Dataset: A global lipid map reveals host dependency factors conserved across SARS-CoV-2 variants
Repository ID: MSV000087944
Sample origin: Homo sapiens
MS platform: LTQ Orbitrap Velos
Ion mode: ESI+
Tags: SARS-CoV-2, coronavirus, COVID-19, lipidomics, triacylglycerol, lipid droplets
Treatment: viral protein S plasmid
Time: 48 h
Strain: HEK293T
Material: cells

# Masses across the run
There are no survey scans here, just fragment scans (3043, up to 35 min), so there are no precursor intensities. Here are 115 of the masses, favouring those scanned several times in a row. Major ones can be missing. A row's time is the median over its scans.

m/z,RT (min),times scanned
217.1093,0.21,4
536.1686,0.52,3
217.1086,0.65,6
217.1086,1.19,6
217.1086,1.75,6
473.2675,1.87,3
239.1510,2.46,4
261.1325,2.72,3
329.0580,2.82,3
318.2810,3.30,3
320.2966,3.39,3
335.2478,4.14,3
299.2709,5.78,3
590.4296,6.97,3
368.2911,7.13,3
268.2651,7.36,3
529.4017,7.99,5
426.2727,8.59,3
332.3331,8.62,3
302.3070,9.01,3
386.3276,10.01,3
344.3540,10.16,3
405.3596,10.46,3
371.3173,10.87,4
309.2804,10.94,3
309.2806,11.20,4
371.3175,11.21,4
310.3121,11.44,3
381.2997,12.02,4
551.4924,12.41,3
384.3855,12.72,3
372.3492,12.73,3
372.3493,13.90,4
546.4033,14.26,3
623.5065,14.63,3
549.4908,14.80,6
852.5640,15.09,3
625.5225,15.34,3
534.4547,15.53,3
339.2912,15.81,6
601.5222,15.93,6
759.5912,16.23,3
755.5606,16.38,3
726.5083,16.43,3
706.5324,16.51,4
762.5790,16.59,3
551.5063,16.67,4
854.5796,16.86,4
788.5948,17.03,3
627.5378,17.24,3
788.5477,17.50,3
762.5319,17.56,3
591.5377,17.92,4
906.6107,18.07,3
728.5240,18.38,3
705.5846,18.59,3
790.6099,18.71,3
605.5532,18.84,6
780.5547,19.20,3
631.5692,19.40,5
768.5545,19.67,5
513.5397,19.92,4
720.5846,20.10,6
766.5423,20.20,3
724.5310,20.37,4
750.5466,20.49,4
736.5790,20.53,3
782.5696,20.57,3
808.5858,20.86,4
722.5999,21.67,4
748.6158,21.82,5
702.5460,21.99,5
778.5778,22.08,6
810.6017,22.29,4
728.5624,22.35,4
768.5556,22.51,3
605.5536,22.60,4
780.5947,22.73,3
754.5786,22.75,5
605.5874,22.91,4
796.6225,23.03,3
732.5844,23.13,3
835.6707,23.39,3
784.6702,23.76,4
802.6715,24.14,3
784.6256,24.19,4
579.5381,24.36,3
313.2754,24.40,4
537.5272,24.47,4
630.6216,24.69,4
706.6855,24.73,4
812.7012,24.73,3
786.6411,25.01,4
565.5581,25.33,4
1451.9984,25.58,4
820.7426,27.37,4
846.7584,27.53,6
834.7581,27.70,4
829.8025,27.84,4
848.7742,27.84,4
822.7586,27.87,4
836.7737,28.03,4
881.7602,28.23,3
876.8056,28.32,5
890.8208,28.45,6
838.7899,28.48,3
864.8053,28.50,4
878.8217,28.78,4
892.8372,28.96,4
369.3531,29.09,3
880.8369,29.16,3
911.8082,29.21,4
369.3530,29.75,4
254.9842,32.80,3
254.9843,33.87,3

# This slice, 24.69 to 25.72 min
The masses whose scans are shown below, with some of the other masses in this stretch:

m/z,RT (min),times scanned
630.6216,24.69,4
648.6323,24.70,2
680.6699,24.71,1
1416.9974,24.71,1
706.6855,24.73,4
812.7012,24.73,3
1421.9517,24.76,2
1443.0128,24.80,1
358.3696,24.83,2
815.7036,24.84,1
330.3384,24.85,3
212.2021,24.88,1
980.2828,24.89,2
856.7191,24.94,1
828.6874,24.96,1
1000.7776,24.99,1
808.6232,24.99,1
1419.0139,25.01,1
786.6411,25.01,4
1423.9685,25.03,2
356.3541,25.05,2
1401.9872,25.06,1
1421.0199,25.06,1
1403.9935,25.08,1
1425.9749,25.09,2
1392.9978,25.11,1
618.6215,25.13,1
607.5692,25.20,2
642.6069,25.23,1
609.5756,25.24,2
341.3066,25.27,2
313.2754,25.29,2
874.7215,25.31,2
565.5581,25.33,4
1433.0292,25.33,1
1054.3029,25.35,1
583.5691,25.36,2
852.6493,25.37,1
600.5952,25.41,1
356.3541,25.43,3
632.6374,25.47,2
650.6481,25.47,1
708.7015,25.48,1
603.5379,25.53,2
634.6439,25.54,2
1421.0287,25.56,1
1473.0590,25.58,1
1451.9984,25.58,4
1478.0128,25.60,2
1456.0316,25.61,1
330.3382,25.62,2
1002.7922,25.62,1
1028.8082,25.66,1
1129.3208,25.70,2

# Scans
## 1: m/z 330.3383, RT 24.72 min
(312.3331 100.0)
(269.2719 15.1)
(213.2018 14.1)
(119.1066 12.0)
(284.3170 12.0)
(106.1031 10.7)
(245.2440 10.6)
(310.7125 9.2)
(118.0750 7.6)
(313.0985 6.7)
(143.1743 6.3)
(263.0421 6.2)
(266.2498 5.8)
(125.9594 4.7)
Best ion formula, uncertain: C20H44NO2+. Much of the strong signal is not assigned to this ion.

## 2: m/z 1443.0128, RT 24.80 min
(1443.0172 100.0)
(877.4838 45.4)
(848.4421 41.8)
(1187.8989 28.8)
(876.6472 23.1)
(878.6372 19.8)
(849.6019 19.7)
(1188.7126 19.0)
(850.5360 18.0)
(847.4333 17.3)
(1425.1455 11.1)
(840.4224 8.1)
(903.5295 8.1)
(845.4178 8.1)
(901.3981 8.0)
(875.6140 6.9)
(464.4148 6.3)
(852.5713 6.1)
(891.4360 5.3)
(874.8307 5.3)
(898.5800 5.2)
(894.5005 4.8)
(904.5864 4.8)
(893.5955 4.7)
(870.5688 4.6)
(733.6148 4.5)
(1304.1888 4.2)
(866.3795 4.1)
Best ion formula, uncertain: C79H146NO17P2+. Much of the strong signal is not assigned to this ion.

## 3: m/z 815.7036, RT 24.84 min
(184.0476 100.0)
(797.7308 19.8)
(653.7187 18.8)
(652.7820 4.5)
Best ion formula, uncertain: C47H96N2O6P+.

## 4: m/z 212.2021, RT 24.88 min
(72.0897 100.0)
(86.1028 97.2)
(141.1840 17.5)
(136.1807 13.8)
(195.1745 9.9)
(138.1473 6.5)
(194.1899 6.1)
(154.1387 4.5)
Best ion formula, uncertain: C13H26NO+. A better scan would help confirm this. Much of the strong signal is not assigned to this ion.

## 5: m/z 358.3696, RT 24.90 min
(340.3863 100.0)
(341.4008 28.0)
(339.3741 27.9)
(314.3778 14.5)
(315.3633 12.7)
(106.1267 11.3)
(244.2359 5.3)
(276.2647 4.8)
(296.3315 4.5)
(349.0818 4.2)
Best ion formula, uncertain: C22H48NO2+. Much of the strong signal is not assigned to this ion.

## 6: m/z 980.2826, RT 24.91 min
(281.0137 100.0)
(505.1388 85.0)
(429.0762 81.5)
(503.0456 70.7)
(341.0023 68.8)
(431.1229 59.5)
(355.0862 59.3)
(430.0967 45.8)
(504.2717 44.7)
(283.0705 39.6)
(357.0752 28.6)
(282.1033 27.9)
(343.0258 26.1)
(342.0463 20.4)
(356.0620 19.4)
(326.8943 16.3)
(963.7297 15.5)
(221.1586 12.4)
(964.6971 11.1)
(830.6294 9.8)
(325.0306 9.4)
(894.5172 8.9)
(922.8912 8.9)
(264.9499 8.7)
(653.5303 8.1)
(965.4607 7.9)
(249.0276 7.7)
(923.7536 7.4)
Reads as siloxane background ion. A better scan would help confirm this. Estimated probability 0.93.

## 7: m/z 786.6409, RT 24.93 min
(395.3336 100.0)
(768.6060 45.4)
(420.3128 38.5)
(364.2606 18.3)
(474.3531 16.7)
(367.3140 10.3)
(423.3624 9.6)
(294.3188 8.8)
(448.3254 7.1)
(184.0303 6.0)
Ion formula C45H89NO7P+; adduct and structure open. Estimated probability 0.93. Likely class: Glycerophospholipids. A better scan would help confirm this.
Annotated peaks:
  768.6060 C45H85O7P+•
  423.3624 C23H52O4P+
  420.3128 C25H42NO4+
  395.3336 C28H43O+

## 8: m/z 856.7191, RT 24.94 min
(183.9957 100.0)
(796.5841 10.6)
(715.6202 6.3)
Best ion formula, uncertain: C50H99NO7P+. A better scan would help confirm this.

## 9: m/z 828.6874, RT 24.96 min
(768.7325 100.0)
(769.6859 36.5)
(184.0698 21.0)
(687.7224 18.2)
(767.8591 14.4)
Best ion formula, uncertain: C48H95NO7P+. Much of the strong signal is not assigned to this ion.

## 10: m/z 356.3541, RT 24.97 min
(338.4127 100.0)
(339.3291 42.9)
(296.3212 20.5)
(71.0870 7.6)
Ion formula C22H46NO2+; adduct and structure open. Much of the strong signal is not assigned to this ion.

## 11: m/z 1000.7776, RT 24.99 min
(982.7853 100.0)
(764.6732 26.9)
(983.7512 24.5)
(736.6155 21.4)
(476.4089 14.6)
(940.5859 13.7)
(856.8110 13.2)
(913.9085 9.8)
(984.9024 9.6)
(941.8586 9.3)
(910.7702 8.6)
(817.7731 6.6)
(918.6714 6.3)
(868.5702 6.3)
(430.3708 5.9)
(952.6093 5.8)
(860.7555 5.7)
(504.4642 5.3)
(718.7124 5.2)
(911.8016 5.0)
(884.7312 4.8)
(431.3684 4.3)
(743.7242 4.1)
Best ion formula, uncertain: C60H107NO8P+. A better scan would help confirm this.

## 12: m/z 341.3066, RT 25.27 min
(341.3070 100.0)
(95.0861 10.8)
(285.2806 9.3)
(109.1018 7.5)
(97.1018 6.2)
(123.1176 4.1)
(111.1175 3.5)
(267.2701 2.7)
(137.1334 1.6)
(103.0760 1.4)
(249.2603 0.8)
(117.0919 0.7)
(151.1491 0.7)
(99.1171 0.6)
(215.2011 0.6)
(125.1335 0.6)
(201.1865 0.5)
Ion formula C21H41O3+; adduct and structure open. Estimated probability 1.00. Likely class: Glycerolipids.
Annotated peaks:
  341.3070 C21H41O3+ precursor
  285.2806 C18H37O2+ (loss of C3H4O)
  267.2701 C18H35O+ (loss of C3H6O2)
  215.2011 C13H27O2+
  201.1865 C12H25O2+
  151.1491 C11H19+
  137.1334 C10H17+
  125.1335 C9H17+
  123.1176 C9H15+
  117.0919 C6H13O2+
  111.1175 C8H15+
  109.1018 C8H13+
  103.0760 C5H11O2+
  99.1171 C7H15+
  97.1018 C7H13+
  95.0861 C7H11+

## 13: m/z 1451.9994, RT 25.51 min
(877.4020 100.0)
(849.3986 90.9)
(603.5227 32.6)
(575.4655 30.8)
Best ion formula, uncertain: C79H146NaO17P2+. A better scan would help confirm this. Much of the strong signal is not assigned to this ion.

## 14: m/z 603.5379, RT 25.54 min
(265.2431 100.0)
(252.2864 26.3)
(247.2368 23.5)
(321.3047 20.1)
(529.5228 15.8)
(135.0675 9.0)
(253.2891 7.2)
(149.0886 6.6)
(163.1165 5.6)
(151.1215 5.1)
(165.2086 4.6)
Ion formula C39H71O4+; adduct and structure open. A better scan would help confirm this. Much of the strong signal is not assigned to this ion.

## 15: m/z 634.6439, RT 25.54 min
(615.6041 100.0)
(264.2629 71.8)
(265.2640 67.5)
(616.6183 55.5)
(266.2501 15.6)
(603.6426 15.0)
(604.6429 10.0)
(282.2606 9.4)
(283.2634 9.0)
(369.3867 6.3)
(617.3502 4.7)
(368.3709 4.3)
Best ion formula, uncertain: C42H82NO2+. What was isolated is the M+2 isotope of that ion.

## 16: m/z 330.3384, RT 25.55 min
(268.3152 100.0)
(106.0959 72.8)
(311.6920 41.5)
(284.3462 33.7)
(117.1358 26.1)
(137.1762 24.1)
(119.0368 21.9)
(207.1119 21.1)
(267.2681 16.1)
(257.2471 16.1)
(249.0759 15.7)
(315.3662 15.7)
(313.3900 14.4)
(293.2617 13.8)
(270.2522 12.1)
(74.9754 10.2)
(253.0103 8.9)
Ion formula C20H44NO2+; adduct and structure open. Much of the strong signal is not assigned to this ion.

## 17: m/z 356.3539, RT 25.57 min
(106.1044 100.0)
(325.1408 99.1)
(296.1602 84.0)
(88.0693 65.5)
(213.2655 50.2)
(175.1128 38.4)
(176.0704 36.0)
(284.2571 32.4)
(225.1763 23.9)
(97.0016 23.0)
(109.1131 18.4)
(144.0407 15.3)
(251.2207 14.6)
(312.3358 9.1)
Best ion formula, uncertain: C22H46NO2+.

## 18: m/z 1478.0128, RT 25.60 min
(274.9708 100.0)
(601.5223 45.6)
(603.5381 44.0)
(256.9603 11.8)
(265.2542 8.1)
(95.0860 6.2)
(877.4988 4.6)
A weak lead: CL 72:5, C81H148O17P2, [M+Na]+. Estimated probability 0.58.
Annotated peaks:
  274.9708 C3H10NaO9P2+
  265.2542 C18H33O+
  256.9603 C3H8NaO8P2+
  95.0860 C7H11+

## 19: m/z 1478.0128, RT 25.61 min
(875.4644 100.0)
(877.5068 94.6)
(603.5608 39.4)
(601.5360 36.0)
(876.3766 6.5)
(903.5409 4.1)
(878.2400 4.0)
Best ion formula, uncertain: C81H148NaO17P2+. A better scan would help confirm this. Much of the strong signal is not assigned to this ion.

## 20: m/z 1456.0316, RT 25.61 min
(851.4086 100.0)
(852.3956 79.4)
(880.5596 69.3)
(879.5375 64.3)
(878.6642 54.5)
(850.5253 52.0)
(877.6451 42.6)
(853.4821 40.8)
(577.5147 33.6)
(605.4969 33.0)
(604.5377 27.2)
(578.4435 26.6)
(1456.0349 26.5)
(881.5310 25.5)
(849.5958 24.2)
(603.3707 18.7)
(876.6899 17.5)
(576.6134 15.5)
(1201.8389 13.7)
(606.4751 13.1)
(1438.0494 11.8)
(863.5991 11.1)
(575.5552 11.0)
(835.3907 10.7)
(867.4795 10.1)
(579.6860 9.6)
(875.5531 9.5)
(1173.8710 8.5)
Comes out with scan 18, and the two masses fit one molecule, C81H148O17P2, as [M+Na]+ there and [M+H]+ here. The ion is then C81H149O17P2+.

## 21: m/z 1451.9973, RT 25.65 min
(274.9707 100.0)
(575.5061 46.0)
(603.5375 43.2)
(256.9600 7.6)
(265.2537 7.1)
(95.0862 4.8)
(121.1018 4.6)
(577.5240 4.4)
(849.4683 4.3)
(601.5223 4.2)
Likely formula C79H146O17P2 ([M+Na]+, ion C79H146NaO17P2+). Estimated probability 0.79. Likely class: Glycerophospholipids.
Annotated peaks:
  274.9707 C3H10NaO9P2+
  265.2537 C18H33O+
  256.9600 C3H8NaO8P2+
  121.1018 C9H13+
  95.0862 C7H11+

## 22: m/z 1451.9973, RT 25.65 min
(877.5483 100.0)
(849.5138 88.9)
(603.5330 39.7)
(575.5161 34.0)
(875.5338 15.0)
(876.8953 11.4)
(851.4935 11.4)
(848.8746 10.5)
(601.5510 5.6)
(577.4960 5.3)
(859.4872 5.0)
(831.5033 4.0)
Best ion formula, uncertain: C79H146NaO17P2+. A better scan would help confirm this. Much of the strong signal is not assigned to this ion.

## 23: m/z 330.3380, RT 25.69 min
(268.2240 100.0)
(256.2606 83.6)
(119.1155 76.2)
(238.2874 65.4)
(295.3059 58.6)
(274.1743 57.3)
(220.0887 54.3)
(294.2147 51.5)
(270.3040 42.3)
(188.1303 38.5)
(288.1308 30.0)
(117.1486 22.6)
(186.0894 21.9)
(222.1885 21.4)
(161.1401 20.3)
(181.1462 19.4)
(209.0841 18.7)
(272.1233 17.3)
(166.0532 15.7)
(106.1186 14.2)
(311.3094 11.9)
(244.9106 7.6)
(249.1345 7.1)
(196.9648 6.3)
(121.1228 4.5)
Best ion formula, uncertain: C20H44NO2+. Much of the strong signal is not assigned to this ion.

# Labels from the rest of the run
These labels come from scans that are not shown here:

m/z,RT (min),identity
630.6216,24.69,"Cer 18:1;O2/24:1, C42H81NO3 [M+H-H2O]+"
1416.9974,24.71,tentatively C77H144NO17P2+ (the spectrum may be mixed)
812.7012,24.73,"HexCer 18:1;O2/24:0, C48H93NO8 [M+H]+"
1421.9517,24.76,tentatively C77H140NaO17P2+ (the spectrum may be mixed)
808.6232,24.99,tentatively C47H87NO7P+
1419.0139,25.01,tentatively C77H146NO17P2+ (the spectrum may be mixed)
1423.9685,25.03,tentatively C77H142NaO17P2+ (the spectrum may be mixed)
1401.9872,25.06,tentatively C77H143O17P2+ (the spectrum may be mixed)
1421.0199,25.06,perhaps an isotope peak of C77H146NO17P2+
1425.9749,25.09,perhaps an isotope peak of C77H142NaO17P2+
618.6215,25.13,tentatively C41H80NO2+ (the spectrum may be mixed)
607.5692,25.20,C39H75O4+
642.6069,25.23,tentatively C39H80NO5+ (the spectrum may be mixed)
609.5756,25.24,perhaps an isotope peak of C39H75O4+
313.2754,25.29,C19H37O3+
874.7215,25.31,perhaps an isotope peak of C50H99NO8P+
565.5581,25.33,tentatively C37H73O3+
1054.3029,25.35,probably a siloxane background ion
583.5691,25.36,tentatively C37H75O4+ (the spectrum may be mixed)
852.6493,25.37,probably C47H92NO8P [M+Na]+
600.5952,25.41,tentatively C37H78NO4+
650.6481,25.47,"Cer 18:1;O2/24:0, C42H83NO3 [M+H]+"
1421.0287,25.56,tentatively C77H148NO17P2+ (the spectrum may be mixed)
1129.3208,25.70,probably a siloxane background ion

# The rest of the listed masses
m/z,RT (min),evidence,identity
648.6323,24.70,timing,probably [M+H]+ of the molecule that gives 630.6216 (Cer 18:1;O2/24:1)
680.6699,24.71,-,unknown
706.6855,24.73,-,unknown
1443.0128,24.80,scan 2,tentatively C79H146NO17P2+ (the spectrum may be mixed)
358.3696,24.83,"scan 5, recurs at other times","tentatively C22H48NO2+ (the spectrum may be mixed) (perhaps background, or a peak's tail)"
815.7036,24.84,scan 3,tentatively C47H96N2O6P+
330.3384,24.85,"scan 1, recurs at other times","tentatively C20H44NO2+ (the spectrum may be mixed) (perhaps background, or a peak's tail)"
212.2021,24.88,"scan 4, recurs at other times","tentatively C13H26NO+ (the spectrum may be mixed) (perhaps background, or a peak's tail)"
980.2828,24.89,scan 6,probably a siloxane background ion
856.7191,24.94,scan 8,tentatively C50H99NO7P+
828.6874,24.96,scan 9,tentatively C48H95NO7P+ (the spectrum may be mixed)
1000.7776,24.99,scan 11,tentatively C60H107NO8P+
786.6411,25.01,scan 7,probably C45H89NO7P+
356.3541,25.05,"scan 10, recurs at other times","probably C22H46NO2+ (the spectrum may be mixed) (perhaps background, or a peak's tail)"
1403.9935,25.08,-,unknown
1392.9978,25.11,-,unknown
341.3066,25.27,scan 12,C21H41O3+
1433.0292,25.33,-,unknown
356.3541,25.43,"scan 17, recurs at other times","tentatively C22H46NO2+ (perhaps background, or a peak's tail)"
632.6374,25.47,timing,probably [M+H-H2O]+ of the molecule that gives 650.6481 (Cer 18:1;O2/24:0)
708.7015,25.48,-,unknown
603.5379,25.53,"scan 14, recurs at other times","probably C39H71O4+ (the spectrum may be mixed) (perhaps background, or a peak's tail)"
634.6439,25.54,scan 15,perhaps an isotope peak of C42H82NO2+
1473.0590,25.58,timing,probably [M+NH4]+ of the molecule that gives 1478.0128 (tentatively CL 72:5)
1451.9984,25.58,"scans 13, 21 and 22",probably C79H146O17P2 [M+Na]+
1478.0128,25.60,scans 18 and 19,"tentatively CL 72:5, C81H148O17P2 [M+Na]+"
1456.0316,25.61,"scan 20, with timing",probably [M+H]+ of the molecule that gives 1478.0128 (tentatively CL 72:5)
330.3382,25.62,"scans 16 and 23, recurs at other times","probably C20H44NO2+ (the spectrum may be mixed) (perhaps background, or a peak's tail)"
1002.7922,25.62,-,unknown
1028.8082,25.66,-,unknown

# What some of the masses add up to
- At 24.69 min, 2 masses probably come from one molecule, Cer 18:1;O2/24:1 (C42H81NO3): 630.6216 [M+H-H2O]+ and 648.6323 [M+H]+.
- At 25.47 min, 2 masses probably come from one molecule, Cer 18:1;O2/24:0 (C42H83NO3): 650.6481 [M+H]+ and 632.6374 [M+H-H2O]+.
- At 25.60 min, 3 masses probably come from one molecule, tentatively CL 72:5 (C81H148O17P2): 1478.0128 [M+Na]+, 1456.0316 [M+H]+ and 1473.0590 [M+NH4]+.